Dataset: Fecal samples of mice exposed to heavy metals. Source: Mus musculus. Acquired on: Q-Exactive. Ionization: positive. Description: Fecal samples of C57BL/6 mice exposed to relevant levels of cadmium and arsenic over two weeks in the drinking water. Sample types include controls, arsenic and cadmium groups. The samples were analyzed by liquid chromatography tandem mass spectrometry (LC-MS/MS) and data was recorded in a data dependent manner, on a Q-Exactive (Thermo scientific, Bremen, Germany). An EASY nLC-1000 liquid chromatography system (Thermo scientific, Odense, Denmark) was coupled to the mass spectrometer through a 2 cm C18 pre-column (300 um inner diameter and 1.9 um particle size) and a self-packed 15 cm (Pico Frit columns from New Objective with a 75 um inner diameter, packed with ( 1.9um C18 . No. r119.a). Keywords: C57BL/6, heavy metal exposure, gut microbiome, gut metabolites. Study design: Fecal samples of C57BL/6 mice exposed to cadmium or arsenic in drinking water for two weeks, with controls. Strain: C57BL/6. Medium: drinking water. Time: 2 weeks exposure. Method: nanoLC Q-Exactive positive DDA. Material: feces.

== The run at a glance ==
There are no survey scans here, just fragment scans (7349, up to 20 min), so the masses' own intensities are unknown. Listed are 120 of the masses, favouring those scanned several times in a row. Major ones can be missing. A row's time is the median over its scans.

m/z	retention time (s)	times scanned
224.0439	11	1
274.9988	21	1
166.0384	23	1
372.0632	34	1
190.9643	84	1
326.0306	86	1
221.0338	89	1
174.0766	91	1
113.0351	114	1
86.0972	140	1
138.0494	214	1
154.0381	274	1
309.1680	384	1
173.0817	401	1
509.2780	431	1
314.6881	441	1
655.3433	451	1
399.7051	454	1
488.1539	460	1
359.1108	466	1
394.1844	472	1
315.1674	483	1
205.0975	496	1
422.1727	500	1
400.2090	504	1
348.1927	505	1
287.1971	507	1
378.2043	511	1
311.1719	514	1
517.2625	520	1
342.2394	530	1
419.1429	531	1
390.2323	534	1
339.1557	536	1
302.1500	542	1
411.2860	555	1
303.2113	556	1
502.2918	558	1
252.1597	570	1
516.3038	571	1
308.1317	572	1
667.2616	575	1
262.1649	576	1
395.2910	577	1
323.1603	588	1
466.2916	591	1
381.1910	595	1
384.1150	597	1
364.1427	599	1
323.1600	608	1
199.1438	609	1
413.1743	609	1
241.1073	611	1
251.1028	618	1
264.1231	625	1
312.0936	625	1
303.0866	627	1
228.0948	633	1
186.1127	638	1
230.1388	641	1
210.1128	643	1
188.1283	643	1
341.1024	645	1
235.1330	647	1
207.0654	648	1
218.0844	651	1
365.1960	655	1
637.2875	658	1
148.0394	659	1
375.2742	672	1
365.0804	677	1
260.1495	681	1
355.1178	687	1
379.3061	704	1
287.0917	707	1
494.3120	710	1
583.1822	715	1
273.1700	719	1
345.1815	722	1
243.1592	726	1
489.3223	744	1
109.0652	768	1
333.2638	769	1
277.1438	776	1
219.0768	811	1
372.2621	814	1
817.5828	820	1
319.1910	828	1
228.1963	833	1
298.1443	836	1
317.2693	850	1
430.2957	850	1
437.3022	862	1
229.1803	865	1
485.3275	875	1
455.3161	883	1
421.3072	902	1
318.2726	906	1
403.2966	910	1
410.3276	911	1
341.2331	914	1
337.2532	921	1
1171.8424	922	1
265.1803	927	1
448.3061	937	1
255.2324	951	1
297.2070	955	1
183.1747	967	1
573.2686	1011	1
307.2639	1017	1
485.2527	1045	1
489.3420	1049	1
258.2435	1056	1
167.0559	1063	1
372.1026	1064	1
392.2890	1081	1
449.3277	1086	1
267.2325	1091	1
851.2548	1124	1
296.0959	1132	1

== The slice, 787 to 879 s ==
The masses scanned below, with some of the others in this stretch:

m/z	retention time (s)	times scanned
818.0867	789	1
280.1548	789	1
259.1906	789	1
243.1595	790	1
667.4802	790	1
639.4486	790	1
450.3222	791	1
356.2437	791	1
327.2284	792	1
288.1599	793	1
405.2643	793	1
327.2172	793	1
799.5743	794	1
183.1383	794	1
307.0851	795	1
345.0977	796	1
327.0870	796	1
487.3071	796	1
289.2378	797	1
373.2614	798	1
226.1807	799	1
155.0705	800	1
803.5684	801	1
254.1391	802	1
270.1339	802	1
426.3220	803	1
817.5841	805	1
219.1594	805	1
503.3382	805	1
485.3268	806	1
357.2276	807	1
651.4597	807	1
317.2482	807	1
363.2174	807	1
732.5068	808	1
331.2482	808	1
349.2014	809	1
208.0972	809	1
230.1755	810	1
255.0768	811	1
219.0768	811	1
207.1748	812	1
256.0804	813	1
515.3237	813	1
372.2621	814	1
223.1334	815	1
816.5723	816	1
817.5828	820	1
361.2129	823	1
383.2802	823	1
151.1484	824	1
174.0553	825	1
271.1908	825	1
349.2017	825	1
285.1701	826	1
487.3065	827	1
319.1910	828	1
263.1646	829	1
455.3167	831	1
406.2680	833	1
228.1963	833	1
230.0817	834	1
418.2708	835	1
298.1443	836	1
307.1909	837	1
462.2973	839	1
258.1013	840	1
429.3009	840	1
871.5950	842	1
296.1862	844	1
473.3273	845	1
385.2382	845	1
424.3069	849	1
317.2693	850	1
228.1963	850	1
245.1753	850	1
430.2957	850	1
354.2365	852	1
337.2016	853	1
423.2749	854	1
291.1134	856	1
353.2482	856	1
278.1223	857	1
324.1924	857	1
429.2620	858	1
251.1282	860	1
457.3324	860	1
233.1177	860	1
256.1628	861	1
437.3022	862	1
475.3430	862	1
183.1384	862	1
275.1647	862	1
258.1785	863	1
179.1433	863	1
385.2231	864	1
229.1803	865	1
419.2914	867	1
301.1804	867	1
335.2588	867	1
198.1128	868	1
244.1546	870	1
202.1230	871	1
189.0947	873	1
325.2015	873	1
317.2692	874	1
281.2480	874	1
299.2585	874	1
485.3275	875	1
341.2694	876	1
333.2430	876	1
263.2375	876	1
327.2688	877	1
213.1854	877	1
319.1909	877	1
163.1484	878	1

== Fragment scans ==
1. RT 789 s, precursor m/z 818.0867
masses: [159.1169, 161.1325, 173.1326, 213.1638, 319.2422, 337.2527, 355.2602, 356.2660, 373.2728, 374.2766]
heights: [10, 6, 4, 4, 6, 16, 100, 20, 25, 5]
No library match. No confident formula. Small ions: 161.1325 C12H17+, 159.1169 C12H15+.

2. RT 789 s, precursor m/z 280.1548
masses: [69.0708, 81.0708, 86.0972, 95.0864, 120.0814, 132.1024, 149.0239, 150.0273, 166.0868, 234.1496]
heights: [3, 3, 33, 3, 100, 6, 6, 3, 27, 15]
The ion is C15H22NO4+. (p = 1.00). Likely class: Carboxylic acids and derivatives.
Annotated peaks: m/z 234.1496 C14H20NO2+; m/z 166.0868 C9H12NO2+; m/z 149.0239 C8H5O3+; m/z 132.1024 C6H14NO2+; m/z 120.0814 C8H10N+; m/z 86.0972 C5H12N+

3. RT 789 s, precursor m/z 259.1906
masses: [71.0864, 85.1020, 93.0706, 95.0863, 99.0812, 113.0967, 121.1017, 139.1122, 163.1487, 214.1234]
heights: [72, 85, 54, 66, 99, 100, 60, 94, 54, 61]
Tentatively the lipid FA 14:1;O2 (C14H26O4, [M+H]+). (p = 0.51).
Annotated peaks: m/z 163.1487 C12H19+; m/z 139.1122 C9H15O+; m/z 121.1017 C9H13+; m/z 113.0967 C7H13O+; m/z 99.0812 C6H11O+; m/z 95.0863 C7H11+; m/z 93.0706 C7H9+; m/z 85.1020 C6H13+; m/z 71.0864 C5H11+

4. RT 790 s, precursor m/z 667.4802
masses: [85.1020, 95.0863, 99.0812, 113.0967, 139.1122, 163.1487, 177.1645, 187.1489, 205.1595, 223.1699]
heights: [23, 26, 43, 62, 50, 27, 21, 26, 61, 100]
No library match. Candidate ion formulas, none certain: C38H67O9+, score 0.78. Top candidate: [M+H]+ of C38H66O9. Assuming C38H67O9+: peaks explained: 223.1699 C14H23O2+, 205.1595 C14H21O+, 187.1489 C14H19+, 177.1645 C13H21+, 163.1487 C12H19+, 139.1122 C9H15O+, 113.0967 C7H13O+, 99.0812 C6H11O+, 95.0863 C7H11+, 85.1020 C6H13+.

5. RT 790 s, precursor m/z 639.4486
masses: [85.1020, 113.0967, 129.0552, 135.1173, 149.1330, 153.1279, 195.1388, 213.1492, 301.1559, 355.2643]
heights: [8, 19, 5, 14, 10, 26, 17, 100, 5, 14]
Best ion formula, uncertain: C36H63O9+. Another ion of the same compound would help confirm this. (p = 0.85).
Annotated peaks: m/z 213.1492 C12H21O3+; m/z 195.1388 C12H19O2+; m/z 153.1279 C10H17O+; m/z 149.1330 C11H17+; m/z 135.1173 C10H15+; m/z 129.0552 C6H9O3+; m/z 113.0967 C7H13O+; m/z 85.1020 C6H13+

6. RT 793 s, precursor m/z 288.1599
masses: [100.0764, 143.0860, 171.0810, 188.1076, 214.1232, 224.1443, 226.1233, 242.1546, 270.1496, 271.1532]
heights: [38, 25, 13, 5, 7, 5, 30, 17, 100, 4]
The ion is C17H22NO3+. (p = 1.00).
Annotated peaks: m/z 270.1496 C17H20NO2+; m/z 242.1546 C16H20NO+; m/z 226.1233 C15H16NO+; m/z 224.1443 C16H18N+; m/z 214.1232 C14H16NO+; m/z 188.1076 C12H14NO+; m/z 171.0810 C12H11O+; m/z 143.0860 C11H11+; m/z 100.0764 C5H10NO+

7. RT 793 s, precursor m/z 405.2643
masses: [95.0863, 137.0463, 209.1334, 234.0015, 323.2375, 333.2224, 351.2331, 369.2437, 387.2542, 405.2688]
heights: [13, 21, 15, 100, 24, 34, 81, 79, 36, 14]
Likely formula C24H36O5 ([M+H]+, ion C24H37O5+). (p = 0.81). Likely class: Steroids and steroid derivatives.
Ranked candidates for C24H36O5 [M+H]+: 12alpha-hydroxy-3,7-diketocholanic acid, CC(CCC(=O)O)C1CCC2C3C(=O)CC4CC(=O)CCC4(C)C3CC(O)C12C: 15%; 3alpha,12alpha-Dihydroxy-6-oxo-5beta-chol-7-en-24-oic Acid, CC(CCC(=O)O)C1CCC2C3=CC(=O)C4CC(O)CCC4(C)C3CC(O)C21C: 9%; 6,7-diketolithocholic acid, CC(CCC(=O)O)C1CCC2C3C(=O)C(=O)C4CC(O)CCC4(C)C3CCC12C: 4%; 3alpha-Hydroxy-1,7-dioxo-5beta-cholan-24-oic Acid, CC(CCC(=O)O)C1CCC2C3C(=O)CC4CC(O)CC(=O)C4(C)C3CCC12C: 4%; 2beta,3beta-Dihydroxy-6-oxo-5alpha-chol-7-en-24-oic acid, CC(CCC(=O)O)C1CCC2C3=CC(=O)C4CC(O)C(O)CC4(C)C3CCC21C: 3%; other: 65%
Annotated peaks: m/z 405.2688 precursor; m/z 387.2542 C24H35O4+; m/z 369.2437 C24H33O3+; m/z 351.2331 C24H31O2+; m/z 333.2224 C24H29O+; m/z 323.2375 C23H31O+; m/z 209.1334 C16H17+; m/z 95.0863 C7H11+

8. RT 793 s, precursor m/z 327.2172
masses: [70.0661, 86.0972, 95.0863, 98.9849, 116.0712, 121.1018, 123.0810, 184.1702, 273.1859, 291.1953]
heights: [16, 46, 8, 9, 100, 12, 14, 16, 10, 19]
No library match. No confident formula. Small ions: 121.1018 C9H13+, 116.0712 C5H10NO2+, 95.0863 C7H11+, 86.0972 C5H12N+, 70.0661 C4H8N+. Commonly read as 86.0972 (leucine or isoleucine immonium), 70.0661 (proline immonium), though other structures fit.

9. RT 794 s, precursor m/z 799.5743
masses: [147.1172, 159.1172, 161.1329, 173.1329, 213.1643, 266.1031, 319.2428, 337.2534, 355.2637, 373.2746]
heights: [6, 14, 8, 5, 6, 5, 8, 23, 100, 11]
Best ion formula, uncertain: C48H79O9+. Another ion of the same compound would help confirm this. (p = 0.73).
Annotated peaks: m/z 373.2746 C24H37O3+; m/z 355.2637 C24H35O2+; m/z 337.2534 C24H33O+; m/z 319.2428 C24H31+; m/z 213.1643 C16H21+; m/z 173.1329 C13H17+; m/z 161.1329 C12H17+; m/z 159.1172 C12H15+; m/z 147.1172 C11H15+

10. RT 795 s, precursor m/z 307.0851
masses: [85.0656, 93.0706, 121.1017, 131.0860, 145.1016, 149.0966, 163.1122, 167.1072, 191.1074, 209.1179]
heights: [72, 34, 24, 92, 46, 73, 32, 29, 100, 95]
Best ion formula, uncertain: C12H19O7S+. (p = 0.55).
Ranked candidates for C12H18O7S [M+H]+: Sulfo jasmonate, O=C(O)CC1CCC(=O)C1CC=CCCOS(=O)(=O)O: 24%; CC(C=CCC1C(=O)CCC1CC(=O)O)OS(=O)(=O)O: 6%; other: 70%
Annotated peaks: m/z 209.1179 C12H17O3+; m/z 167.1072 C10H15O2+; m/z 163.1122 C11H15O+; m/z 149.0966 C10H13O+; m/z 145.1016 C11H13+; m/z 131.0860 C10H11+; m/z 121.1017 C9H13+; m/z 93.0706 C7H9+; m/z 85.0656 C5H9O+

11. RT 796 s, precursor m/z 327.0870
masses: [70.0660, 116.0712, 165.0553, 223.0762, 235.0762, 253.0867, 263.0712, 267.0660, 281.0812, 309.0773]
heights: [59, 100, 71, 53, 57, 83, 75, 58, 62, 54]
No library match. Candidate ion formulas, none certain: C10H19N2O8S+, score 0.08. Neutral losses: CH2O2 to 281.0812, C2H4O2 to 267.0660, CH2O2 + H2O to 263.0712, C2H2O3 to 253.0867. Small ions: 116.0712 C5H10NO2+, 70.0660 C4H8N+. Commonly read as 70.0660 (proline immonium), though other structures fit.

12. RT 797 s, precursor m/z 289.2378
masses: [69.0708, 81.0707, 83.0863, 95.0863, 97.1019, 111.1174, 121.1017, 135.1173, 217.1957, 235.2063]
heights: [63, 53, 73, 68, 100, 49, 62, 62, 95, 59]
Likely formula C16H32O4 ([M+H]+, ion C16H33O4+). (p = 1.00). Likely class: Fatty Acyls.
Ranked candidates for C16H32O4 [M+H]+: 10,16-dihydroxyhexadecanoic acid, O=C(O)CCCCCCCCC(O)CCCCCCO: 13%; 9,16-dihydroxy-palmitic acid, O=C(O)CCCCCCCC(O)CCCCCCCO: 5%; 11,16-dihydroxyhexadecanoic acid, O=C(O)CCCCCCCCCC(O)CCCCCO: 3%; other: 79%
Annotated peaks: m/z 235.2063 C16H27O+; m/z 217.1957 C16H25+; m/z 135.1173 C10H15+; m/z 121.1017 C9H13+; m/z 111.1174 C8H15+; m/z 97.1019 C7H13+; m/z 95.0863 C7H11+; m/z 83.0863 C6H11+; m/z 81.0707 C6H9+; m/z 69.0708 C5H9+

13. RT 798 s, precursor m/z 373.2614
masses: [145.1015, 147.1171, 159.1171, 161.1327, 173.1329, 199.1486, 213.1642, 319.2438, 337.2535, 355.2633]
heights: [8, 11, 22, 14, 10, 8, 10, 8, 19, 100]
Best ion formula, uncertain: C20H37O6+. This scan alone may not settle the call. Some main peaks are unassigned, so the spectrum may be mixed.

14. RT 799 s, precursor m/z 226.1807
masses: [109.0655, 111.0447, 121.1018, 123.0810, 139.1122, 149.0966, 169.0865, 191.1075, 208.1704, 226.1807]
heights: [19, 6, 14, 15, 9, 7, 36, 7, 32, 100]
The ion is C13H24NO2+. (p = 0.95).
Annotated peaks: m/z 226.1807 precursor; m/z 208.1704 C13H22NO+; m/z 149.0966 C10H13O+; m/z 139.1122 C9H15O+; m/z 123.0810 C8H11O+; m/z 121.1018 C9H13+; m/z 111.0447 C6H7O2+; m/z 109.0655 C7H9O+

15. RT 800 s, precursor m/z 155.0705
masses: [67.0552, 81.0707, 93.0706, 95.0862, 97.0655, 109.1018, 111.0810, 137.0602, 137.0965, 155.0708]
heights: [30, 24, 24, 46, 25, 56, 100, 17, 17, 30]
Likely formula C8H10O3 ([M+H]+, ion C8H11O3+). (p = 0.73).
Annotated peaks: m/z 155.0708 precursor; m/z 137.0602 C8H9O2+; m/z 111.0810 C7H11O+; m/z 97.0655 C6H9O+; m/z 93.0706 C7H9+; m/z 81.0707 C6H9+; m/z 67.0552 C5H7+

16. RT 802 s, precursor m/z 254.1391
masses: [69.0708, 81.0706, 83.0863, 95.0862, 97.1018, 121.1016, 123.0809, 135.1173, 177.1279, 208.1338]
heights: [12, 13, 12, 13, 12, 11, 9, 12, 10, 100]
Likely formula C13H19NO4 ([M+H]+, ion C13H20NO4+). (p = 0.95).
Annotated peaks: m/z 208.1338 C12H18NO2+; m/z 177.1279 C12H17O+; m/z 135.1173 C10H15+; m/z 123.0809 C8H11O+; m/z 121.1016 C9H13+; m/z 97.1018 C7H13+; m/z 95.0862 C7H11+; m/z 83.0863 C6H11+; m/z 81.0706 C6H9+; m/z 69.0708 C5H9+

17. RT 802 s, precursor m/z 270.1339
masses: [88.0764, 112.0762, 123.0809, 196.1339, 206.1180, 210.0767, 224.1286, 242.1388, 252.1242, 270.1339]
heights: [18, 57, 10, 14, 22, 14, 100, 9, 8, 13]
Likely formula C13H19NO5 ([M+H]+, ion C13H20NO5+). (p = 0.82).
Annotated peaks: m/z 270.1339 precursor; m/z 252.1242 C13H18NO4+; m/z 242.1388 C12H20NO4+; m/z 224.1286 C12H18NO3+; m/z 210.0767 C10H12NO4+; m/z 206.1180 C12H16NO2+; m/z 196.1339 C11H18NO2+; m/z 123.0809 C8H11O+; m/z 112.0762 C6H10NO+; m/z 88.0764 C4H10NO+

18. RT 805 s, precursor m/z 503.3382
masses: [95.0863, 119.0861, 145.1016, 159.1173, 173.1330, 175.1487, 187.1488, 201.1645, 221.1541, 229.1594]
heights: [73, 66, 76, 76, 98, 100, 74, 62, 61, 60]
Formula C30H46O6, ion [M+H]+. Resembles ilexgeninA (CC1CCC2(C(=O)O)CCC3(C)C(=CCC4C5(C)CCC(O)C(C)(C(=O)O)C5CCC43C)C2C1(C)O) but not peak for peak; possibly an isomer. Compound class: Lipids and lipid-like molecules / Prenol lipids.
Annotated peaks: m/z 221.1541 C14H21O2+; m/z 201.1645 C15H21+; m/z 187.1488 C14H19+; m/z 175.1487 C13H19+; m/z 173.1330 C13H17+; m/z 159.1173 C12H15+; m/z 145.1016 C11H13+; m/z 119.0861 C9H11+; m/z 95.0863 C7H11+

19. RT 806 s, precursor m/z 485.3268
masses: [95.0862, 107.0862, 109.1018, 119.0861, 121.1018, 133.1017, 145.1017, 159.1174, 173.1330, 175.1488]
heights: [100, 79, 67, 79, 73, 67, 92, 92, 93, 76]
Appears at about the same time as scan 18, and the two masses fit one molecule, C30H46O6, as [M+H]+ there and [M+H-H2O]+ here. That would make the ion C30H45O5+.
Annotated peaks: m/z 175.1488 C13H19+; m/z 173.1330 C13H17+; m/z 159.1174 C12H15+; m/z 145.1017 C11H13+; m/z 133.1017 C10H13+; m/z 121.1018 C9H13+; m/z 119.0861 C9H11+; m/z 109.1018 C8H13+; m/z 107.0862 C8H11+; m/z 95.0862 C7H11+

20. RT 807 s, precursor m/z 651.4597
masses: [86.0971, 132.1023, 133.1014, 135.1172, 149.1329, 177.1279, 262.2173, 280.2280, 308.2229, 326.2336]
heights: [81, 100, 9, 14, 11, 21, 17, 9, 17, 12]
The ion is C36H63N2O8+. (p = 0.98). Likely class: Carboxylic acids and derivatives.
Annotated peaks: m/z 326.2336 C18H32NO4+; m/z 308.2229 C18H30NO3+; m/z 280.2280 C17H30NO2+; m/z 262.2173 C17H28NO+; m/z 177.1279 C12H17O+; m/z 149.1329 C11H17+; m/z 135.1172 C10H15+; m/z 133.1014 C10H13+; m/z 132.1023 C6H14NO2+; m/z 86.0971 C5H12N+

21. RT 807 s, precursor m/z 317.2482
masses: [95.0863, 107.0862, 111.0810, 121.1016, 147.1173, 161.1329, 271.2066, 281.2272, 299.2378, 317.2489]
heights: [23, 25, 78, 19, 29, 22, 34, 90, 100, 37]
Level 3: C21H32O2 | [M+H]+ | pregnenolone or isomer | CC(=O)C1CCC2C3CC=C4CC(O)CCC4(C)C3CCC12C. Compound class: Lipids and lipid-like molecules / Steroids and steroid derivatives.
Annotated peaks: m/z 317.2489 precursor; m/z 299.2378 C21H31O+; m/z 281.2272 C21H29+; m/z 161.1329 C12H17+; m/z 147.1173 C11H15+; m/z 121.1016 C9H13+; m/z 107.0862 C8H11+; m/z 95.0863 C7H11+

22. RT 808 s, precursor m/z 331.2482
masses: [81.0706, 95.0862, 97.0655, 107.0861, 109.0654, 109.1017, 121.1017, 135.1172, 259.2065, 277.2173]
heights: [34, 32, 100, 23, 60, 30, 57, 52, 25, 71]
Likely formula C18H34O5 ([M+H]+, ion C18H35O5+). (p = 0.93).
Annotated peaks: m/z 277.2173 C18H29O2+; m/z 259.2065 C18H27O+; m/z 135.1172 C10H15+; m/z 121.1017 C9H13+; m/z 109.1017 C8H13+; m/z 109.0654 C7H9O+; m/z 107.0861 C8H11+; m/z 97.0655 C6H9O+; m/z 95.0862 C7H11+; m/z 81.0706 C6H9+

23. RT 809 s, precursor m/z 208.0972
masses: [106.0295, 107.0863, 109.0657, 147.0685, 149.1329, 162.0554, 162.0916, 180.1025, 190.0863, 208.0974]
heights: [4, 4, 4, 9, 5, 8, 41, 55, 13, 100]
Likely formula C11H13NO3 ([M+H]+, ion C11H14NO3+). (p = 0.77).
Annotated peaks: m/z 208.0974 precursor; m/z 190.0863 C11H12NO2+; m/z 180.1025 C10H14NO2+; m/z 162.0916 C10H12NO+; m/z 162.0554 C9H8NO2+; m/z 147.0685 C9H9NO+•; m/z 109.0657 C7H9O+; m/z 107.0863 C8H11+; m/z 106.0295 C6H4NO+

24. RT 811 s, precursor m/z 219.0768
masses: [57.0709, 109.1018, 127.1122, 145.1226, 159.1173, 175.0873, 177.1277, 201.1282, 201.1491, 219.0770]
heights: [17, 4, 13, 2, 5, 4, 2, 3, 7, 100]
Best ion formula, uncertain: C11H11N2O3+.

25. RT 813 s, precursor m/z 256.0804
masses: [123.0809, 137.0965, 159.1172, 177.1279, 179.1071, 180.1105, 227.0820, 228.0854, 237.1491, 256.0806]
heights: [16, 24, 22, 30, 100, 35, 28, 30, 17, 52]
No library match. No confident formula. Neutral losses: CO to 228.0854.

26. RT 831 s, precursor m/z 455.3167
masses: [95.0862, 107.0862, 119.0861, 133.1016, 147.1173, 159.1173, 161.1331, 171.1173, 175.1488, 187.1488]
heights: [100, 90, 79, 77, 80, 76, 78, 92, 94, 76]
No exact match. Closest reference: enoxolone, CC1(C(=O)O)CCC2(C)CCC3(C)C(=CC(=O)C4C5(C)CCC(O)C(C)(C)C5CCC43C)C2C1 ([M+H-H2O]+ 453.3363), shifted by +1.9793 (+O -CH2). That gives C29H43O4+. Treat the relationship as a lead only.
Annotated peaks: m/z 187.1488 C14H19+; m/z 175.1488 C13H19+; m/z 171.1173 C13H15+; m/z 161.1331 C12H17+; m/z 159.1173 C12H15+; m/z 147.1173 C11H15+; m/z 133.1016 C10H13+; m/z 119.0861 C9H11+; m/z 107.0862 C8H11+; m/z 95.0862 C7H11+

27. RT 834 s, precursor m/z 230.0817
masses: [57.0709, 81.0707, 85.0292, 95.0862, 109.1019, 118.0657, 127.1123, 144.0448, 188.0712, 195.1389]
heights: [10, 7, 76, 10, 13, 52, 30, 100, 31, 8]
Likely formula C13H11NO3 ([M+H]+, ion C13H12NO3+). (p = 0.95).
Annotated peaks: m/z 188.0712 C11H10NO2+; m/z 144.0448 C9H6NO+; m/z 118.0657 C8H8N+; m/z 85.0292 C4H5O2+

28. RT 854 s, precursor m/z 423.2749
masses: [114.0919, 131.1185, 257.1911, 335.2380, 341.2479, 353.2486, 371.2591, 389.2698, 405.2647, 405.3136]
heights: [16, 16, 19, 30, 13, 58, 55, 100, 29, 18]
The ion is C24H39O6+. This scan alone may not settle the call.

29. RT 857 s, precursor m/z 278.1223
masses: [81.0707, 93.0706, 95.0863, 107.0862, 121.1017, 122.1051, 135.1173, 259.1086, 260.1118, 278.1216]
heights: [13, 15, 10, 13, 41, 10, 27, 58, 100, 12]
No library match. No confident formula. Neutral losses: H2O to 260.1118. Small ions: 135.1173 C10H15+, 121.1017 C9H13+, 107.0862 C8H11+, 95.0863 C7H11+, 93.0706 C7H9+, 81.0707 C6H9+.

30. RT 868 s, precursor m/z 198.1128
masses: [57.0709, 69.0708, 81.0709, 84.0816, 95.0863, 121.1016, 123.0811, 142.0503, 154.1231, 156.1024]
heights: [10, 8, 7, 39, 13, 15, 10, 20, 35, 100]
The ion is C10H16NO3+. (p = 1.00).
Annotated peaks: m/z 156.1024 C8H14NO2+; m/z 154.1231 C9H16NO+; m/z 142.0503 C6H8NO3+; m/z 123.0811 C8H11O+; m/z 121.1016 C9H13+; m/z 95.0863 C7H11+; m/z 84.0816 C5H10N+; m/z 81.0709 C6H9+; m/z 69.0708 C5H9+; m/z 57.0709 C4H9+

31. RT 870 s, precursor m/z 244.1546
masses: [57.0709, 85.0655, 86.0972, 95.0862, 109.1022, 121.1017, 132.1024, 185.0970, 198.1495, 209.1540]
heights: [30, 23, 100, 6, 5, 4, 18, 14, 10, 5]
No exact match. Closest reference: a known compound, CCCCC(=O)NC(CC(C)C)C(=O)O ([M+H]+ 216.1594), shifted by +27.9949 (+CO). Likely C12H21NO4, observed as [M+H]+. The link is tentative.
Annotated peaks: m/z 198.1495 C11H20NO2+; m/z 132.1024 C6H14NO2+; m/z 121.1017 C9H13+; m/z 109.1022 C8H13+; m/z 95.0862 C7H11+; m/z 86.0972 C5H12N+; m/z 85.0655 C5H9O+; m/z 57.0709 C4H9+

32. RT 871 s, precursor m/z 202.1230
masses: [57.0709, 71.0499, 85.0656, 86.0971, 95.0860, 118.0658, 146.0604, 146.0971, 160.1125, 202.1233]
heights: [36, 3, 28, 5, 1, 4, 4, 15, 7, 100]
Likely formula C13H15NO ([M+H]+, ion C13H16NO+). (p = 0.97).
Annotated peaks: m/z 202.1233 precursor; m/z 160.1125 C11H14N+; m/z 146.0971 C10H12N+; m/z 146.0604 C9H8NO+; m/z 118.0658 C8H8N+; m/z 95.0860 C7H11+; m/z 86.0971 C5H12N+; m/z 85.0656 C5H9O+; m/z 71.0499 C4H7O+; m/z 57.0709 C4H9+

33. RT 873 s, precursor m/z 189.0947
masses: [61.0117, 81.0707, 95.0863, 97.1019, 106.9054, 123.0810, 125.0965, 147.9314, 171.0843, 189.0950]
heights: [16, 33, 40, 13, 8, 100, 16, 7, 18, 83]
The ion is C9H17O2S+. (p = 0.98).
Annotated peaks: m/z 189.0950 precursor; m/z 171.0843 C9H15OS+; m/z 125.0965 C8H13O+; m/z 123.0810 C8H11O+; m/z 97.1019 C7H13+; m/z 95.0863 C7H11+; m/z 81.0707 C6H9+; m/z 61.0117 C2H5S+

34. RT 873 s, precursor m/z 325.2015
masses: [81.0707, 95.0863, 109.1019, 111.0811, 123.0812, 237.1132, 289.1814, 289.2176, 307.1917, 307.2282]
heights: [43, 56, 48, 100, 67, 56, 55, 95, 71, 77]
The ion is C18H29O5+. (p = 0.93).
Annotated peaks: m/z 307.1917 C18H27O4+; m/z 289.1814 C18H25O3+; m/z 237.1132 C13H17O4+; m/z 123.0812 C8H11O+; m/z 111.0811 C7H11O+; m/z 109.1019 C8H13+; m/z 95.0863 C7H11+; m/z 81.0707 C6H9+

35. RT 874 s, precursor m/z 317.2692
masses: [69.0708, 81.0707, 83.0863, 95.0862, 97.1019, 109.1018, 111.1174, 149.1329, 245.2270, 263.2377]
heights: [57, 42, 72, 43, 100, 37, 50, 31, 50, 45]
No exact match. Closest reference: 8-hydroxy-8-(3-octyloxiran-2-yl)octanoic acid, CCCCCCCCC1OC1C(O)CCCCCCC(=O)O ([M+H]+ 315.2530), shifted by +2.0157 (+H2). Formula C18H36O4, [M+H]+. The scaffold is a hypothesis.
Annotated peaks: m/z 263.2377 C18H31O+; m/z 245.2270 C18H29+; m/z 149.1329 C11H17+; m/z 111.1174 C8H15+; m/z 109.1018 C8H13+; m/z 97.1019 C7H13+; m/z 95.0862 C7H11+; m/z 83.0863 C6H11+; m/z 81.0707 C6H9+

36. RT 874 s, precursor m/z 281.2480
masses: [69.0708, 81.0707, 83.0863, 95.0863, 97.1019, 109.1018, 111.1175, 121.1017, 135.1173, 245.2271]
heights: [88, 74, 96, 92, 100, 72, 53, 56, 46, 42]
The ion is C18H33O2+. (p = 1.00). Likely class: Fatty Acyls.
Annotated peaks: m/z 245.2271 C18H29+; m/z 135.1173 C10H15+; m/z 121.1017 C9H13+; m/z 111.1175 C8H15+; m/z 109.1018 C8H13+; m/z 97.1019 C7H13+; m/z 95.0863 C7H11+; m/z 83.0863 C6H11+; m/z 81.0707 C6H9+; m/z 69.0708 C5H9+

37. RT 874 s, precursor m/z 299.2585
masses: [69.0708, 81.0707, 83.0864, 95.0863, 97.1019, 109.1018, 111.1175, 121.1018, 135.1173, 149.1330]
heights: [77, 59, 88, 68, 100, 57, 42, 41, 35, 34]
Appears at about the same time as scan 35, and the two masses fit one molecule, C18H36O4, as [M+H]+ there and [M+H-H2O]+ here. The ion is then C18H35O3+.
Annotated peaks: m/z 149.1330 C11H17+; m/z 135.1173 C10H15+; m/z 121.1018 C9H13+; m/z 111.1175 C8H15+; m/z 109.1018 C8H13+; m/z 97.1019 C7H13+; m/z 95.0863 C7H11+; m/z 83.0864 C6H11+; m/z 81.0707 C6H9+; m/z 69.0708 C5H9+

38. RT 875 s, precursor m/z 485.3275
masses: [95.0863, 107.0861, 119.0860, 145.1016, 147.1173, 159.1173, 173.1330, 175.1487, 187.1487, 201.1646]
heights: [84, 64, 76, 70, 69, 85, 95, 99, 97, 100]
Level 3: related to the [M+H-H2O]+ ion of Arjungenin, CC1(C)CCC2(C(=O)O)CCC3(C)C(=CCC4C5(C)CC(O)C(O)C(C)(CO)C5CCC43C)C2C1O, with -H2 (-2.0157 Da). That gives C30H45O5+. The scaffold is a hypothesis.
Annotated peaks: m/z 201.1646 C15H21+; m/z 187.1487 C14H19+; m/z 175.1487 C13H19+; m/z 173.1330 C13H17+; m/z 159.1173 C12H15+; m/z 147.1173 C11H15+; m/z 145.1016 C11H13+; m/z 119.0860 C9H11+; m/z 107.0861 C8H11+; m/z 95.0863 C7H11+

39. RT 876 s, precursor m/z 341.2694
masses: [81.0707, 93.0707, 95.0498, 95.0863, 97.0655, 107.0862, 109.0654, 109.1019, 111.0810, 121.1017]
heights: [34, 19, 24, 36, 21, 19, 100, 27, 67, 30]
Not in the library, but it fragments like methyl (2E,4E,8E)-7,13-dihydroxy-4,8,12-trimethyltetradeca-2,4,8-trienoate (COC(=O)C=CC(C)=CCC(O)C(C)=CCCC(C)C(C)O) offset by +30.0470 = +C2H6. So [M+H]+ of C20H36O4. Treat the relationship as a lead only.
Annotated peaks: m/z 121.1017 C9H13+; m/z 111.0810 C7H11O+; m/z 109.1019 C8H13+; m/z 109.0654 C7H9O+; m/z 107.0862 C8H11+; m/z 97.0655 C6H9O+; m/z 95.0863 C7H11+; m/z 95.0498 C6H7O+; m/z 93.0707 C7H9+; m/z 81.0707 C6H9+

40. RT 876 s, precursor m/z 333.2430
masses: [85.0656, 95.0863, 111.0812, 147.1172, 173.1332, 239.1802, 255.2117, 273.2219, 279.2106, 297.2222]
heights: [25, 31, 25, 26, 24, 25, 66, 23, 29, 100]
Likely formula C21H32O3 ([M+H]+, ion C21H33O3+). (p = 0.93). Likely class: Steroids and steroid derivatives.
Annotated peaks: m/z 297.2222 C21H29O+; m/z 273.2219 C19H29O+; m/z 255.2117 C19H27+; m/z 239.1802 C18H23+; m/z 173.1332 C13H17+; m/z 147.1172 C11H15+; m/z 111.0812 C7H11O+; m/z 95.0863 C7H11+; m/z 85.0656 C5H9O+

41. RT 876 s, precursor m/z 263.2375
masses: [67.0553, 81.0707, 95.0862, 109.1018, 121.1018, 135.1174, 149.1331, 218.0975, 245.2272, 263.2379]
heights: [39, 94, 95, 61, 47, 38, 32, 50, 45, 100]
The ion is C18H31O+. (p = 1.00).
Annotated peaks: m/z 263.2379 precursor; m/z 245.2272 C18H29+; m/z 149.1331 C11H17+; m/z 135.1174 C10H15+; m/z 121.1018 C9H13+; m/z 109.1018 C8H13+; m/z 95.0862 C7H11+; m/z 81.0707 C6H9+; m/z 67.0553 C5H7+

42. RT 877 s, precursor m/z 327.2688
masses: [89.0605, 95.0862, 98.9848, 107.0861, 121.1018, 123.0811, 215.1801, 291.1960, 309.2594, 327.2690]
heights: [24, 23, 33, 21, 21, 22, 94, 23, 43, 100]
The ion is C23H35O+. (p = 0.91).
Annotated peaks: m/z 327.2690 precursor; m/z 309.2594 C23H33+; m/z 215.1801 C16H23+; m/z 123.0811 C8H11O+; m/z 121.1018 C9H13+; m/z 107.0861 C8H11+; m/z 95.0862 C7H11+

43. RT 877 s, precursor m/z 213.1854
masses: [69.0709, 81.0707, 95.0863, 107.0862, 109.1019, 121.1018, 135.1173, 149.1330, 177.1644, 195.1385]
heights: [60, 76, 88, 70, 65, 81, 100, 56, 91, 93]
Likely formula C13H24O2 ([M+H]+, ion C13H25O2+). (p = 0.96).
Annotated peaks: m/z 177.1644 C13H21+; m/z 149.1330 C11H17+; m/z 135.1173 C10H15+; m/z 109.1019 C8H13+; m/z 107.0862 C8H11+; m/z 95.0863 C7H11+; m/z 81.0707 C6H9+; m/z 69.0709 C5H9+

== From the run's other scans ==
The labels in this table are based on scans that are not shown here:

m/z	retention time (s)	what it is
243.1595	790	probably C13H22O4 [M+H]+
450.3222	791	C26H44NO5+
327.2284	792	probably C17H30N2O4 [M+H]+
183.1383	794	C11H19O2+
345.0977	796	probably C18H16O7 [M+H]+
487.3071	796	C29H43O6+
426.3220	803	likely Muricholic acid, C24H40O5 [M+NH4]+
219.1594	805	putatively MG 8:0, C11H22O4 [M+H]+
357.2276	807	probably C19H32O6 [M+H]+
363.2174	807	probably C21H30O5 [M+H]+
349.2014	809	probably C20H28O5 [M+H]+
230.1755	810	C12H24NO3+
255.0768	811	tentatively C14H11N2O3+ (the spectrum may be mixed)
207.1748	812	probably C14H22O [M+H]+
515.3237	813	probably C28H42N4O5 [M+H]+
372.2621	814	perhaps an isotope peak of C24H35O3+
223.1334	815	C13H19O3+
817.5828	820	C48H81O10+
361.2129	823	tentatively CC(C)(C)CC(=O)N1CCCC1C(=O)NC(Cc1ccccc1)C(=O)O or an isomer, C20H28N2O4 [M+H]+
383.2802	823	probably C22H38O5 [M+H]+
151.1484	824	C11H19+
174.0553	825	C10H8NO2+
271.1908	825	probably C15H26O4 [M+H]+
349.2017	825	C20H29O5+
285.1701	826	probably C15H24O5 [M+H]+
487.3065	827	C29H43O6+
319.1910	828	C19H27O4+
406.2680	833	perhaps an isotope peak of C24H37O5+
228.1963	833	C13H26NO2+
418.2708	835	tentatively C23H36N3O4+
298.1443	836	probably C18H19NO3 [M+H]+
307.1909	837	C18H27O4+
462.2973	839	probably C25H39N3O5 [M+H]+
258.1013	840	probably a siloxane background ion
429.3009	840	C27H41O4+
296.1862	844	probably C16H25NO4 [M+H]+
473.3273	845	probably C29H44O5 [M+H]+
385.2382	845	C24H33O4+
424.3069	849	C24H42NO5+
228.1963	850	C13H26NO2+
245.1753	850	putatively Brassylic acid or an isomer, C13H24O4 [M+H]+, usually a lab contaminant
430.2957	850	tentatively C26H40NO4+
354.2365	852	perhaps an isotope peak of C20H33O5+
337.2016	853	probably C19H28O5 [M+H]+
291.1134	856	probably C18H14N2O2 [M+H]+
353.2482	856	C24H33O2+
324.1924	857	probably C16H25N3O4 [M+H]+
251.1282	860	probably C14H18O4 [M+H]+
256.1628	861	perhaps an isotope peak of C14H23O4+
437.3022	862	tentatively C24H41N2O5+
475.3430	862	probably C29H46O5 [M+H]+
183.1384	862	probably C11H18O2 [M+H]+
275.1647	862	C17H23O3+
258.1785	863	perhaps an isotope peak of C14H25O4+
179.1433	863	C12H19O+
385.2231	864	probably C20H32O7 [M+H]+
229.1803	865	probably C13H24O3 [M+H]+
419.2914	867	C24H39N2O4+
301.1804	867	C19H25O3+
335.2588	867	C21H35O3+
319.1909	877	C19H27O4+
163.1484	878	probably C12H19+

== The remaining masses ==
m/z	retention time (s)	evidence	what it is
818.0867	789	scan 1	not assigned
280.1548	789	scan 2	C15H22NO4+
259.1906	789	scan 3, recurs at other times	tentatively FA 14:1;O2, C14H26O4 [M+H]+ (perhaps background, or a peak's tail)
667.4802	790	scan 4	not assigned
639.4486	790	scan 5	tentatively C36H63O9+
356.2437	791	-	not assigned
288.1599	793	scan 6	C17H22NO3+
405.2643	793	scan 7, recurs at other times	probably C24H36O5 [M+H]+ (perhaps background, or a peak's tail)
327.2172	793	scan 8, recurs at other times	not assigned (perhaps background, or a peak's tail)
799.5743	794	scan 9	tentatively C48H79O9+
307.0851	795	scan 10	tentatively C12H19O7S+
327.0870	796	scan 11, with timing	probably [M+H-H2O]+ of the molecule that gives 345.0977 (C18H16O7)
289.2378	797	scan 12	probably C16H32O4 [M+H]+
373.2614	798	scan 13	tentatively C20H37O6+ (the spectrum may be mixed)
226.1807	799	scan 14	C13H24NO2+
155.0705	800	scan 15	probably C8H10O3 [M+H]+
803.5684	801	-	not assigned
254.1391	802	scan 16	probably C13H19NO4 [M+H]+
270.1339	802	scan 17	probably C13H19NO5 [M+H]+
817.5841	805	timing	probably [2M+H]+ of the molecule that gives 426.3220 (likely Muricholic acid)
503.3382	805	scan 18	tentatively ilexgeninA or an isomer, C30H46O6 [M+H]+
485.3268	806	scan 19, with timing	probably [M+H-H2O]+ of the molecule that gives 503.3382 (tentatively ilexgeninA or an isomer)
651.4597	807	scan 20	C36H63N2O8+
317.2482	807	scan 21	tentatively pregnenolone or an isomer, C21H32O2 [M+H]+
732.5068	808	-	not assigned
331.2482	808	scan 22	probably C18H34O5 [M+H]+
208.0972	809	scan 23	probably C11H13NO3 [M+H]+
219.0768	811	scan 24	tentatively C11H11N2O3+
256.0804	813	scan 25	not assigned
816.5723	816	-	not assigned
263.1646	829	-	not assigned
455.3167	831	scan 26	C29H43O4+
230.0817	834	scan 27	probably C13H11NO3 [M+H]+
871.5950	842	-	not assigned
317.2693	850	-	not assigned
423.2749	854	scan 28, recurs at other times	probably C24H39O6+ (perhaps background, or a peak's tail)
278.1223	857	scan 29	not assigned
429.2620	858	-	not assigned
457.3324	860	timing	probably [M+H-H2O]+ of the molecule that gives 475.3430 (C29H46O5)
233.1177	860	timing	probably [M+H-H2O]+ of the molecule that gives 251.1282 (C14H18O4)
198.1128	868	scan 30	C10H16NO3+
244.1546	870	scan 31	probably C12H21NO4 [M+H]+
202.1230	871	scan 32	probably C13H15NO [M+H]+
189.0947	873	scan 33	C9H17O2S+
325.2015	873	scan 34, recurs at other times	C18H29O5+ (perhaps background, or a peak's tail)
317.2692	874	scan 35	probably C18H36O4 [M+H]+
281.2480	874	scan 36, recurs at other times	C18H33O2+ (perhaps background, or a peak's tail)
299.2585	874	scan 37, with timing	probably [M+H-H2O]+ of the molecule that gives 317.2692 (C18H36O4)
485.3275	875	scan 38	C30H45O5+
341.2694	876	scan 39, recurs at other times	probably C20H36O4 [M+H]+ (perhaps background, or a peak's tail)
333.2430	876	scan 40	probably C21H32O3 [M+H]+
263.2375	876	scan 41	C18H31O+
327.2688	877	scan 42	C23H35O+
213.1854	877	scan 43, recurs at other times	probably C13H24O2 [M+H]+ (perhaps background, or a peak's tail)

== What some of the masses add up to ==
- At 796 s, 2 masses probably come from one molecule, C18H16O7: 345.0977 [M+H]+ and 327.0870 [M+H-H2O]+.
- At 803 s, 2 masses probably come from one molecule, likely Muricholic acid (C24H40O5): 426.3220 [M+NH4]+ and 817.5841 [2M+H]+.
- At 805 s, 2 masses probably come from one molecule, tentatively ilexgeninA or an isomer (C30H46O6): 503.3382 [M+H]+ and 485.3268 [M+H-H2O]+.
- At 860 s, 2 masses probably come from one molecule, C14H18O4: 251.1282 [M+H]+ and 233.1177 [M+H-H2O]+.
- At 862 s, 2 masses probably come from one molecule, C29H46O5: 475.3430 [M+H]+ and 457.3324 [M+H-H2O]+.
- At 874 s, 2 masses probably come from one molecule, C18H36O4: 317.2692 [M+H]+ and 299.2585 [M+H-H2O]+.